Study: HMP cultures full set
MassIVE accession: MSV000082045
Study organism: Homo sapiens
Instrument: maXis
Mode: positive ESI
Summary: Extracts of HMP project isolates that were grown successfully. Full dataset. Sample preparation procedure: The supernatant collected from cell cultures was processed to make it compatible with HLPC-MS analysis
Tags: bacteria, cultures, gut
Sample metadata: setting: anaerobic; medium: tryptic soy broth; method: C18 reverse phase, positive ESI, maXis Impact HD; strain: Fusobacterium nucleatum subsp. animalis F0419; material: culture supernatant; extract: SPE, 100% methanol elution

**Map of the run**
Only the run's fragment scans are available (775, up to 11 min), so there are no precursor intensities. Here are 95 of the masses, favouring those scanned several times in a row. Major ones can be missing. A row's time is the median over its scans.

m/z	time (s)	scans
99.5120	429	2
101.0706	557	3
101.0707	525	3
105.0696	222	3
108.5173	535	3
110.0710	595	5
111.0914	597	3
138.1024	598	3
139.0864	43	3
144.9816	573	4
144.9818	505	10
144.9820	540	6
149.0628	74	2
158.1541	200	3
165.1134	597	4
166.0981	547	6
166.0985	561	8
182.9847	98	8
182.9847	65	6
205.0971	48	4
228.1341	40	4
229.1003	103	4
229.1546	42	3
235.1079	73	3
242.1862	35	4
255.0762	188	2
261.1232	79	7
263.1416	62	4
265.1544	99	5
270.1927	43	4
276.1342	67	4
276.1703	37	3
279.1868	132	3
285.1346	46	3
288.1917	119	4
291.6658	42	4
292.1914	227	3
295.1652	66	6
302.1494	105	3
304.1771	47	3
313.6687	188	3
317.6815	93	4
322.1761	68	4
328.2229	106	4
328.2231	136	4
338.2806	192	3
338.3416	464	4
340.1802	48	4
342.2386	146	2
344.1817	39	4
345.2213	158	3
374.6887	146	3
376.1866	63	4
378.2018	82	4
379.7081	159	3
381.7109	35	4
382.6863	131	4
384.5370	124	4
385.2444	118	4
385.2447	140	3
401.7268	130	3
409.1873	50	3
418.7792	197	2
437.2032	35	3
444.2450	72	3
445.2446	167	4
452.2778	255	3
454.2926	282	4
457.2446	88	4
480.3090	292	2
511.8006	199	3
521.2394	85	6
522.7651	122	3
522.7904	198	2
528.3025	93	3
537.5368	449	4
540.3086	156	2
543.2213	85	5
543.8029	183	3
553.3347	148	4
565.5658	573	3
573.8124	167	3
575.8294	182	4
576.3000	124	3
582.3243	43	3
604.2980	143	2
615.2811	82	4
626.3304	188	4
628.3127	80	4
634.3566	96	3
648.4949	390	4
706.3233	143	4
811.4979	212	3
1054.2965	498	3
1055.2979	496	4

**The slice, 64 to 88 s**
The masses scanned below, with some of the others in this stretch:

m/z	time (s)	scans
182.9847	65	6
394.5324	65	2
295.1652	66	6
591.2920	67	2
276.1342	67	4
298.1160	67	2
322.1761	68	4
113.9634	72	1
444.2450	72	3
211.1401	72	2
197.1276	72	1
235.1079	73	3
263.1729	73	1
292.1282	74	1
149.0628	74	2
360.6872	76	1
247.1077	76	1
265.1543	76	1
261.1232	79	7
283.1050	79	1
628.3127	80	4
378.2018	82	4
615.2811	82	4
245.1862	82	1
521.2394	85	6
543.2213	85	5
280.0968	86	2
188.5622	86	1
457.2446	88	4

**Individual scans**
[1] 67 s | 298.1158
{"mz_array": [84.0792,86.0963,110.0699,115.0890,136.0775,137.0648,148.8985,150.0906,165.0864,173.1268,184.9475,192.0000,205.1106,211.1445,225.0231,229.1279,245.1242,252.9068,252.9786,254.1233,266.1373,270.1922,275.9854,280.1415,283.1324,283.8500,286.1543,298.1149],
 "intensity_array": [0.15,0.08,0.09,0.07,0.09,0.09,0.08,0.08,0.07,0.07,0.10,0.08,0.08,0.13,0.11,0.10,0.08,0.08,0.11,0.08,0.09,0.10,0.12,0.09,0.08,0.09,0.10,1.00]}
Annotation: Composition C14H17N3NaO3+; not identified further. Another ion of the same compound would help confirm this.

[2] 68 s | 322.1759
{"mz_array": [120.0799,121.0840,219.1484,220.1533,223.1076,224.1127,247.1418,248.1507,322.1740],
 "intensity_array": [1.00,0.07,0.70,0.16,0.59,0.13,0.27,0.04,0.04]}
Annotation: Likely Val-Phe-Gly, CC(C)C(N)C(=O)NC(Cc1ccccc1)C(=O)NCC(=O)O or a close isomer (C16H23N3O4, [M+H]+). Class: Polypeptides.
Peak assignments:
- 322.1740 C16H24N3O4+ precursor
- 247.1418 C14H19N2O2+ loss of C2H5NO2
- 223.1076 C11H15N2O3+ loss of C5H9NO
- 219.1484 C13H19N2O+
- 120.0799 C8H10N+

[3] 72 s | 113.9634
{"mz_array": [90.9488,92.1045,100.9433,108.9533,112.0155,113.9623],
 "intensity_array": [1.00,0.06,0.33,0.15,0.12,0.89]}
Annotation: Reads as iron adduct ion (FeC2H4NO+).

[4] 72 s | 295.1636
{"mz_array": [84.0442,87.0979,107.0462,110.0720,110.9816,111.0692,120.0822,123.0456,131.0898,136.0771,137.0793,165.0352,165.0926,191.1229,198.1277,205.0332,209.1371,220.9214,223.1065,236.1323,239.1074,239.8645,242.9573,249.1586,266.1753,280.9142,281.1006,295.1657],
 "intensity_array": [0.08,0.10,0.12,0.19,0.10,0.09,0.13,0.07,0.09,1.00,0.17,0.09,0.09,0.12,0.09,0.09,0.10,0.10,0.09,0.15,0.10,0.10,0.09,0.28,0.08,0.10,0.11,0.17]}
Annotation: Best ion formula, uncertain: C15H23N2O4+.

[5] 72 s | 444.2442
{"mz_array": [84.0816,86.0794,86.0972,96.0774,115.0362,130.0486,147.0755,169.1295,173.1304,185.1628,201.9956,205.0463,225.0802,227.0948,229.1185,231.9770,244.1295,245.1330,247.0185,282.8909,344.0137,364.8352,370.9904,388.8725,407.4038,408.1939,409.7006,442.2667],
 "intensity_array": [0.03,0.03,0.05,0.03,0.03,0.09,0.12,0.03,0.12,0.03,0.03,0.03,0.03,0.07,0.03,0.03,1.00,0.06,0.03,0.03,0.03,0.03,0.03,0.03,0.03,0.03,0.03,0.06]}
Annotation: C19H34N5O7+; most likely C19H33N5O7 as [M+H]+. No structure assigned. A better scan would help confirm this.
Peak assignments:
- 244.1295 C10H18N3O4+
- 147.0755 C5H11N2O3+
- 130.0486 C5H8NO3+
- 86.0972 C5H12N+

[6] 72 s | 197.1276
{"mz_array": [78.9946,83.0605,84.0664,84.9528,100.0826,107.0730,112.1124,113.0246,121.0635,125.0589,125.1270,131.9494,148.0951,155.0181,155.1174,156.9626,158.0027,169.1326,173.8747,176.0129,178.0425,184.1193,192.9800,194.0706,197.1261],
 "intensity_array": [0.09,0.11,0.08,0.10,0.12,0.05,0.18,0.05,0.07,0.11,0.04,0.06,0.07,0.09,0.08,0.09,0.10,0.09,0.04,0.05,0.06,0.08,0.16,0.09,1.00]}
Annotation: Best ion formula, uncertain: C10H17N2O2+. A better scan would help confirm this.

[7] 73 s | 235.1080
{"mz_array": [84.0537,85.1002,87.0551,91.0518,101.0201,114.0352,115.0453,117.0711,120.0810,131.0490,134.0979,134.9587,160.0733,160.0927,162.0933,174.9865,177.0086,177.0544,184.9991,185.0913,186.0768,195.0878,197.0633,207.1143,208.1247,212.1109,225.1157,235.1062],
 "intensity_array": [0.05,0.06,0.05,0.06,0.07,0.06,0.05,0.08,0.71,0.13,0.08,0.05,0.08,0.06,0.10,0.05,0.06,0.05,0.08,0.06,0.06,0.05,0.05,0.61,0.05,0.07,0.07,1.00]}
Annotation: C12H15N2O3+; most likely C12H14N2O3 as [M+H]+. No structure assigned.

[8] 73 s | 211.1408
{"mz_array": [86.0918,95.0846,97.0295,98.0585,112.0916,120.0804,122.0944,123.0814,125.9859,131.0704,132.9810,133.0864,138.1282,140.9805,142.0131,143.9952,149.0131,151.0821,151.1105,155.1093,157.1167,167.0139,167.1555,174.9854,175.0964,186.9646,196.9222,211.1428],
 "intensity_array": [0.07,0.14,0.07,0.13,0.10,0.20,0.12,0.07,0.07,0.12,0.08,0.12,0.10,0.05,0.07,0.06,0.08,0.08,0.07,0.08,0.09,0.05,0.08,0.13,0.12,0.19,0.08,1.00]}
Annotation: By mass alone: 138.1282 C9H16N+.

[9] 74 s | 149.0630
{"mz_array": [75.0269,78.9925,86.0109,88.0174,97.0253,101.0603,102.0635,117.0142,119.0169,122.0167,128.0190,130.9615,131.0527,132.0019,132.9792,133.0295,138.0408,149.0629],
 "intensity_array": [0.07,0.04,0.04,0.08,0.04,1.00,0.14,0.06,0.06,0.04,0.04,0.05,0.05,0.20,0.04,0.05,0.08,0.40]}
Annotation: C6H13O2S+; most likely C6H12O2S as [M+H]+. No structure assigned.
Chance of each structure for C6H12O2S [M+H]+:
- CCOC(=O)CCSC, p=0.28
- S-methyl 3-hydroxypentanethioate, CCC(O)CC(=O)SC, p=0.08
- Methyl 3-(methylthio)butanoate, COC(=O)CC(C)SC, p=0.08
- not listed, p=0.56
Peak assignments:
- 149.0629 C6H13O2S+ precursor
- 131.0527 C6H11OS+ loss of H2O
- 119.0169 C4H7O2S+ loss of C2H6
- 101.0603 C5H9O2+ loss of CH4S
- 75.0269 C3H7S+ loss of C3H6O2

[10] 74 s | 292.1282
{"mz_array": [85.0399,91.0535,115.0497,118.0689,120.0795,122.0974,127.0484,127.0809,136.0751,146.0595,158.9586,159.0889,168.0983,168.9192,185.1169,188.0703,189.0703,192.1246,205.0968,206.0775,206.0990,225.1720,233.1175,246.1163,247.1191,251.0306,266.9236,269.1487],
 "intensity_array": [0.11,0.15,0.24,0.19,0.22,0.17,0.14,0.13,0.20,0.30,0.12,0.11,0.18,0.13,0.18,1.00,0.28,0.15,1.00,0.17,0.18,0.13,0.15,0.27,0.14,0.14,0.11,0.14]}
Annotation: C14H18N3O4+; most likely C14H17N3O4 as [M+H]+. No structure assigned. Class: Carboxylic acids and derivatives.
Chance of each structure for C14H17N3O4 [M+H]+:
- NC(CO)C(=O)NC(Cc1c[nH]c2ccccc12)C(=O)O, p=0.38
- not listed, p=0.62
Peak assignments:
- 205.0968 C11H13N2O2+ loss of C3H5NO2
- 192.1246 C11H16N2O+•
- 188.0703 C11H10NO2+
- 146.0595 C9H8NO+
- 136.0751 C8H10NO+
- 120.0795 C8H10N+
- 115.0497 C4H7N2O2+
- 91.0535 C7H7+
- 85.0399 C3H5N2O+

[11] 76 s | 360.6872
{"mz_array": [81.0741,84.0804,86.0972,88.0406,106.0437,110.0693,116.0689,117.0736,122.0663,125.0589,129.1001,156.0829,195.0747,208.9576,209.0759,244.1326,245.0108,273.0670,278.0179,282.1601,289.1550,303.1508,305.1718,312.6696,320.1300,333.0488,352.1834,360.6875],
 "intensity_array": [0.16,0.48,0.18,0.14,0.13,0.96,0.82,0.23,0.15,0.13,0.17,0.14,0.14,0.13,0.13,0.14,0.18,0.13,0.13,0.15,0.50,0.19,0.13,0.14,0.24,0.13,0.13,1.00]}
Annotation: By mass alone: 86.0972 C5H12N+, 84.0804 C5H10N+.

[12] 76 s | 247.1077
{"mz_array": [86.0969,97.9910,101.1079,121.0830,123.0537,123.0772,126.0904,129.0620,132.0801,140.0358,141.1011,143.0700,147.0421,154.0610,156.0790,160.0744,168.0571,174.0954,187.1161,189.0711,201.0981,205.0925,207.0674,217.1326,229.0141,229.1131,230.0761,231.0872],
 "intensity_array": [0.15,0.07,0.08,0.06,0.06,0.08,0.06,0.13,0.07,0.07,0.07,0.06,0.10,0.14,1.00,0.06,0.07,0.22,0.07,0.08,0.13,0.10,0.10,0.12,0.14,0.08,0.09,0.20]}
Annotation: Composition C13H15N2O3+; not identified further.

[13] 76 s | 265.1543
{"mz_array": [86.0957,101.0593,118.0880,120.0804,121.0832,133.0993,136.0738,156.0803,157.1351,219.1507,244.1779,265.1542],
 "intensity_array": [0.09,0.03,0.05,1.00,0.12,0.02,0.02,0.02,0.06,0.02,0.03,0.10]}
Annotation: C14H21N2O3+; most likely C14H20N2O3 as [M+H]+. No structure assigned. A better scan would help confirm this.
Chance of each structure for C14H20N2O3 [M+H]+:
- Phenylalanylvaline, CC(C)C(NC(=O)C(N)Cc1ccccc1)C(=O)O, p=0.13
- not listed, p=0.87
Peak assignments:
- 265.1542 C14H21N2O3+ precursor
- 120.0804 C8H10N+
- 86.0957 C5H12N+

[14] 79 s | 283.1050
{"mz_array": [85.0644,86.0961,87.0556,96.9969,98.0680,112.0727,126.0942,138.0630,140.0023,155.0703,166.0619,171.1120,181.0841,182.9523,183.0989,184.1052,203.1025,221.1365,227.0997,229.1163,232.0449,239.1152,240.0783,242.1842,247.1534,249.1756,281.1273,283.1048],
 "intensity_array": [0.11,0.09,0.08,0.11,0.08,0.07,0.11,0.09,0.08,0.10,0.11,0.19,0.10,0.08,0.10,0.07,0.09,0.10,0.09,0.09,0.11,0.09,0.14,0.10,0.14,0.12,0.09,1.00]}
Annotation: Composition C14H16N2NaO3+; not identified further. Another ion of the same compound would help confirm this.

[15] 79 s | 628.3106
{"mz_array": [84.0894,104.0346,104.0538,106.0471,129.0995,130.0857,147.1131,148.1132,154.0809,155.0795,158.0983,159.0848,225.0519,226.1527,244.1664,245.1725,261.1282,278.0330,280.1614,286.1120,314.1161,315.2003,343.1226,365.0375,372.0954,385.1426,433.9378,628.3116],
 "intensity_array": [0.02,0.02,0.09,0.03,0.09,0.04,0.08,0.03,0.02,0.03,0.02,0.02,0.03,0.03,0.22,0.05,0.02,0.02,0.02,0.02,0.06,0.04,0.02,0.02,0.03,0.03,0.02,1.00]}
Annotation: C27H46N7O8S+; most likely C27H45N7O8S as [M+H]+. No structure assigned. Class: Polypeptides. A better scan would help confirm this.
Chance of each structure for C27H45N7O8S [M+H]+:
- CSCCC(NC(=O)C(C)NC(=O)C1CCC(=O)N1)C(=O)NC(C)C(=O)N1CCCC1C(=O)NC(CCCCN)C(=O)O (in silico), p=0.18
- not listed, p=0.82
Peak assignments:
- 628.3116 C27H46N7O8S+ precursor
- 372.0954 C13H18N5O6S+
- 365.0375 C8H11N7O8S+•
- 280.1614 C9H22N5O5+
- 158.0983 C8H16NS+
- 155.0795 C5H9N5O+•
- 154.0809 C3H12N3O4+
- 147.1131 C6H15N2O2+
- 130.0857 C6H12NO2+
- 104.0538 C4H10NS+
- 104.0346 C3H6NO3+

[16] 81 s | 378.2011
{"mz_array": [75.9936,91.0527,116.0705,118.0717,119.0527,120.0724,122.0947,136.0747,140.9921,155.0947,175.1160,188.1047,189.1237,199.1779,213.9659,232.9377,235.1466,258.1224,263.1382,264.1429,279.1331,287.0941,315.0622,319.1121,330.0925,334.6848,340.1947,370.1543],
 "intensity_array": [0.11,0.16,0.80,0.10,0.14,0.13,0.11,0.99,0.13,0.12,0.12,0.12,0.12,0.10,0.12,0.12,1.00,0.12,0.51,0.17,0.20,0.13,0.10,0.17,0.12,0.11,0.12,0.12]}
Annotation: Best ion formula, uncertain: C19H28N3O5+.
Chance of each structure for C19H27N3O5 [M+H]+:
- Val-Tyr-Pro, CC(C)C(N)C(=O)NC(Cc1ccc(O)cc1)C(=O)N1CCCC1C(=O)O, p=0.21
- Tyr-Val-Pro, CC(C)C(NC(=O)C(N)Cc1ccc(O)cc1)C(=O)N1CCCC1C(=O)O, p=0.12
- not listed, p=0.67
Peak assignments:
- 279.1331 C14H19N2O4+ loss of C5H9NO
- 263.1382 C14H19N2O3+
- 258.1224 C14H16N3O2+
- 235.1466 C18H19+
- 189.1237 C8H17N2O3+
- 140.9921 C4HN2O4+
- 136.0747 C8H10NO+
- 116.0705 C5H10NO2+

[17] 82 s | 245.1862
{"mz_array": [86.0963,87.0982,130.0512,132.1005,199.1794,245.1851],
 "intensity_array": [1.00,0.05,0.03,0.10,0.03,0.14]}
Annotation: Likely H-Ile-Leu-OH, CCC(C)C(N)C(=O)NC(CC(C)C)C(=O)O or a close isomer (C12H24N2O3, [M+H]+). Class: Carboxylic acids and derivatives.
Peak assignments:
- 245.1851 C12H25N2O3+ precursor
- 132.1005 C6H14NO2+
- 86.0963 C5H12N+

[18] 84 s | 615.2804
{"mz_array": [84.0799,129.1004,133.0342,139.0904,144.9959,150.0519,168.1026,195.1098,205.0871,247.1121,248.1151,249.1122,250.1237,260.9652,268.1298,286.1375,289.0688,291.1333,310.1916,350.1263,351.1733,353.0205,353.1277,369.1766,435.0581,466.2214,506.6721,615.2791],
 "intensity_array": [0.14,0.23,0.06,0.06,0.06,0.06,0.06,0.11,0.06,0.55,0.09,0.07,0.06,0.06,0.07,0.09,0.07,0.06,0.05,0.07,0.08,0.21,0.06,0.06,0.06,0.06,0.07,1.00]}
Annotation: C26H43N6O9S+; most likely C26H42N6O9S as [M+H]+. No structure assigned. A better scan would help confirm this.
Peak assignments:
- 615.2791 C26H43N6O9S+ precursor
- 353.0205 C14H11NO8S+•
- 168.1026 C9H14NO2+
- 144.9959 C5H5O3S+
- 84.0799 C5H10N+

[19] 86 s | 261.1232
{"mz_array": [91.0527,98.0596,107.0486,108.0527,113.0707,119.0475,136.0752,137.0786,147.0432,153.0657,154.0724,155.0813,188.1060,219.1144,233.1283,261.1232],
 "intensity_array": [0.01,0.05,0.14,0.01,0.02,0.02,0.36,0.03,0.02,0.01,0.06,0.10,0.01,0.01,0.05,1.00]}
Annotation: C14H16N2O3, [M+H]+: cyclo(tyrosyl-prolyl) or an isomer (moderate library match). N1=C(O)C2CCCN2C(=O)C1Cc1ccc(O)cc1. (Carboxylic acids and derivatives).
Peak assignments:
- 261.1232 C14H17N2O3+ precursor
- 233.1283 C13H17N2O2+ loss of CO
- 188.1060 C12H14NO+ loss of C2H3NO2
- 155.0813 C7H11N2O2+
- 154.0724 C7H10N2O2+•
- 153.0657 C7H9N2O2+
- 147.0432 C9H7O2+
- 136.0752 C8H10NO+
- 113.0707 C5H9N2O+
- 107.0486 C7H7O+
- 98.0596 C5H8NO+

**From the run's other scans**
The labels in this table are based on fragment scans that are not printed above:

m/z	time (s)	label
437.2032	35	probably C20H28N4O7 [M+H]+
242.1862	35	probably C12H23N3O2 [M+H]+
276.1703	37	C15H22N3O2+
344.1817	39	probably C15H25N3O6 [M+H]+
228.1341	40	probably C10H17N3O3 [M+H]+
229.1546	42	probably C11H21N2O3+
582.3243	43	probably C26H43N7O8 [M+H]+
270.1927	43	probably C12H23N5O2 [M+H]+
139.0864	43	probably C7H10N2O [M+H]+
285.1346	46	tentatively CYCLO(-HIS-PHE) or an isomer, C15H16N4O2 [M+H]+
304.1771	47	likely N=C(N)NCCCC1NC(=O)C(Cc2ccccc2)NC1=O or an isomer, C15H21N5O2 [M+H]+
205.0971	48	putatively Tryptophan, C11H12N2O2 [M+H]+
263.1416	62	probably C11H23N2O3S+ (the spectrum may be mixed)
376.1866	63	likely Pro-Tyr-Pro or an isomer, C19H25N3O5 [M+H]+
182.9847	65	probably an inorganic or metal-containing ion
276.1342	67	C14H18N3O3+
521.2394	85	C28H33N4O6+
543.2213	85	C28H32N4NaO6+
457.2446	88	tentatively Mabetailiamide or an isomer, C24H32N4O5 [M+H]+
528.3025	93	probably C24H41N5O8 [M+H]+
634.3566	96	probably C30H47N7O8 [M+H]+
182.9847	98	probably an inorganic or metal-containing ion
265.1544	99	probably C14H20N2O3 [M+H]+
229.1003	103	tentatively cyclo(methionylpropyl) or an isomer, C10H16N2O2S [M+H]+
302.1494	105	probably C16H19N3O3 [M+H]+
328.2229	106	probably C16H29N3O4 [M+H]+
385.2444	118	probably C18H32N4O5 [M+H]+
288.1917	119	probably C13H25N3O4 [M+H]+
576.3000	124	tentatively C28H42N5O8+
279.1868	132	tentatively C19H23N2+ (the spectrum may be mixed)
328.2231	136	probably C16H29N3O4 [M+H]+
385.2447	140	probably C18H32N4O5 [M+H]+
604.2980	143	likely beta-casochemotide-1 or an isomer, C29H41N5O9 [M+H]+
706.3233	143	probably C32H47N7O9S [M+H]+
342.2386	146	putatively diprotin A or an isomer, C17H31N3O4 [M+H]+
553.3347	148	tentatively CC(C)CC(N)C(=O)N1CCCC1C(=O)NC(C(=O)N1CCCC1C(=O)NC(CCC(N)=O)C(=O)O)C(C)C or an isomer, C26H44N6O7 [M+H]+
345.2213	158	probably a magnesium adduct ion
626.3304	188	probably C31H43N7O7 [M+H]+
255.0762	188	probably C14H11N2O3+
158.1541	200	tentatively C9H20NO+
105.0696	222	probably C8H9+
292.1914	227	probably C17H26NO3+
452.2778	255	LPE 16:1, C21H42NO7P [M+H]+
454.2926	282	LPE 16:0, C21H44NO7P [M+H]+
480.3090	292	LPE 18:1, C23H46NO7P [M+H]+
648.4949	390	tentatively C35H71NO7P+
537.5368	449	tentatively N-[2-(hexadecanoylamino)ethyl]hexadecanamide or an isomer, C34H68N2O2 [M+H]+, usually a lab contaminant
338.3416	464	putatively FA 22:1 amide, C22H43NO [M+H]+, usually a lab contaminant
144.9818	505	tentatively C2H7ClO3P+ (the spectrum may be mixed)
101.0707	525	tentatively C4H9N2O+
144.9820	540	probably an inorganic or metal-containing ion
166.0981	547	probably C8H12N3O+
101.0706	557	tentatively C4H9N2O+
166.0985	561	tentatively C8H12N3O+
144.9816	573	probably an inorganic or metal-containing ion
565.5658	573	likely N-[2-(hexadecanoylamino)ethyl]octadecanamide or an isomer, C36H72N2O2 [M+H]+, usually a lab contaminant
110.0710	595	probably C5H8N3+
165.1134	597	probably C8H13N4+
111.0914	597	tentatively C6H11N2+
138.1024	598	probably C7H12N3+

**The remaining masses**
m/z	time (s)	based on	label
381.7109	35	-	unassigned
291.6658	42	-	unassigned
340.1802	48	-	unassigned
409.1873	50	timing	probably [2M+H]+ of the molecule that gives 205.0971 (putatively Tryptophan)
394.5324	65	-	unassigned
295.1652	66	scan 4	tentatively C15H23N2O4+
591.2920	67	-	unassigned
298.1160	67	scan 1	probably C14H17N3NaO3+
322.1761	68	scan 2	likely Val-Phe-Gly or an isomer, C16H23N3O4 [M+H]+
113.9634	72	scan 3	probably an iron adduct ion
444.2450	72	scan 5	probably C19H33N5O7 [M+H]+
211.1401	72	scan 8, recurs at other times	unassigned (perhaps background, or a peak's tail)
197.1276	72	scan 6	tentatively C10H17N2O2+
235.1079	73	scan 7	probably C12H14N2O3 [M+H]+
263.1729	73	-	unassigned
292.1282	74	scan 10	probably C14H17N3O4 [M+H]+
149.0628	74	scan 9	probably C6H12O2S [M+H]+
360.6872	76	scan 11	unassigned
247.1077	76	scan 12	probably C13H15N2O3+
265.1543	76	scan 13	probably C14H20N2O3 [M+H]+
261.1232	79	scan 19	tentatively cyclo(tyrosyl-prolyl) or an isomer, C14H16N2O3 [M+H]+
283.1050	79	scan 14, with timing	probably [M+Na]+ of the molecule that gives 261.1232 (tentatively cyclo(tyrosyl-prolyl) or an isomer)
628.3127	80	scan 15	probably C27H45N7O8S [M+H]+
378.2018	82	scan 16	tentatively C19H28N3O5+
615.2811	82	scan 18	probably C26H42N6O9S [M+H]+
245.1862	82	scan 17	likely H-Ile-Leu-OH or an isomer, C12H24N2O3 [M+H]+
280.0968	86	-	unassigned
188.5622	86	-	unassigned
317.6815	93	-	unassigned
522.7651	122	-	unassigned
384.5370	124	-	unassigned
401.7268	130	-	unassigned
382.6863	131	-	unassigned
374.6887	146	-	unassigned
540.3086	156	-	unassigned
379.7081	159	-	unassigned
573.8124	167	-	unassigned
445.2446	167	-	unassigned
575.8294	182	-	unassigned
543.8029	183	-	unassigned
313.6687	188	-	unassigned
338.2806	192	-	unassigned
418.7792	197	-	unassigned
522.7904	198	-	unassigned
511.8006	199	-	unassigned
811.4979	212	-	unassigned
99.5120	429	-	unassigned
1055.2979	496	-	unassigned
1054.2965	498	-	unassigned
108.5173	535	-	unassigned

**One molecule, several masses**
- At 48 s, 2 masses probably come from one molecule, putatively Tryptophan (C11H12N2O2): 205.0971 [M+H]+ and 409.1873 [2M+H]+.
- At 79 s, 2 masses probably come from one molecule, tentatively cyclo(tyrosyl-prolyl) or an isomer (C14H16N2O3): 261.1232 [M+H]+ and 283.1050 [M+Na]+.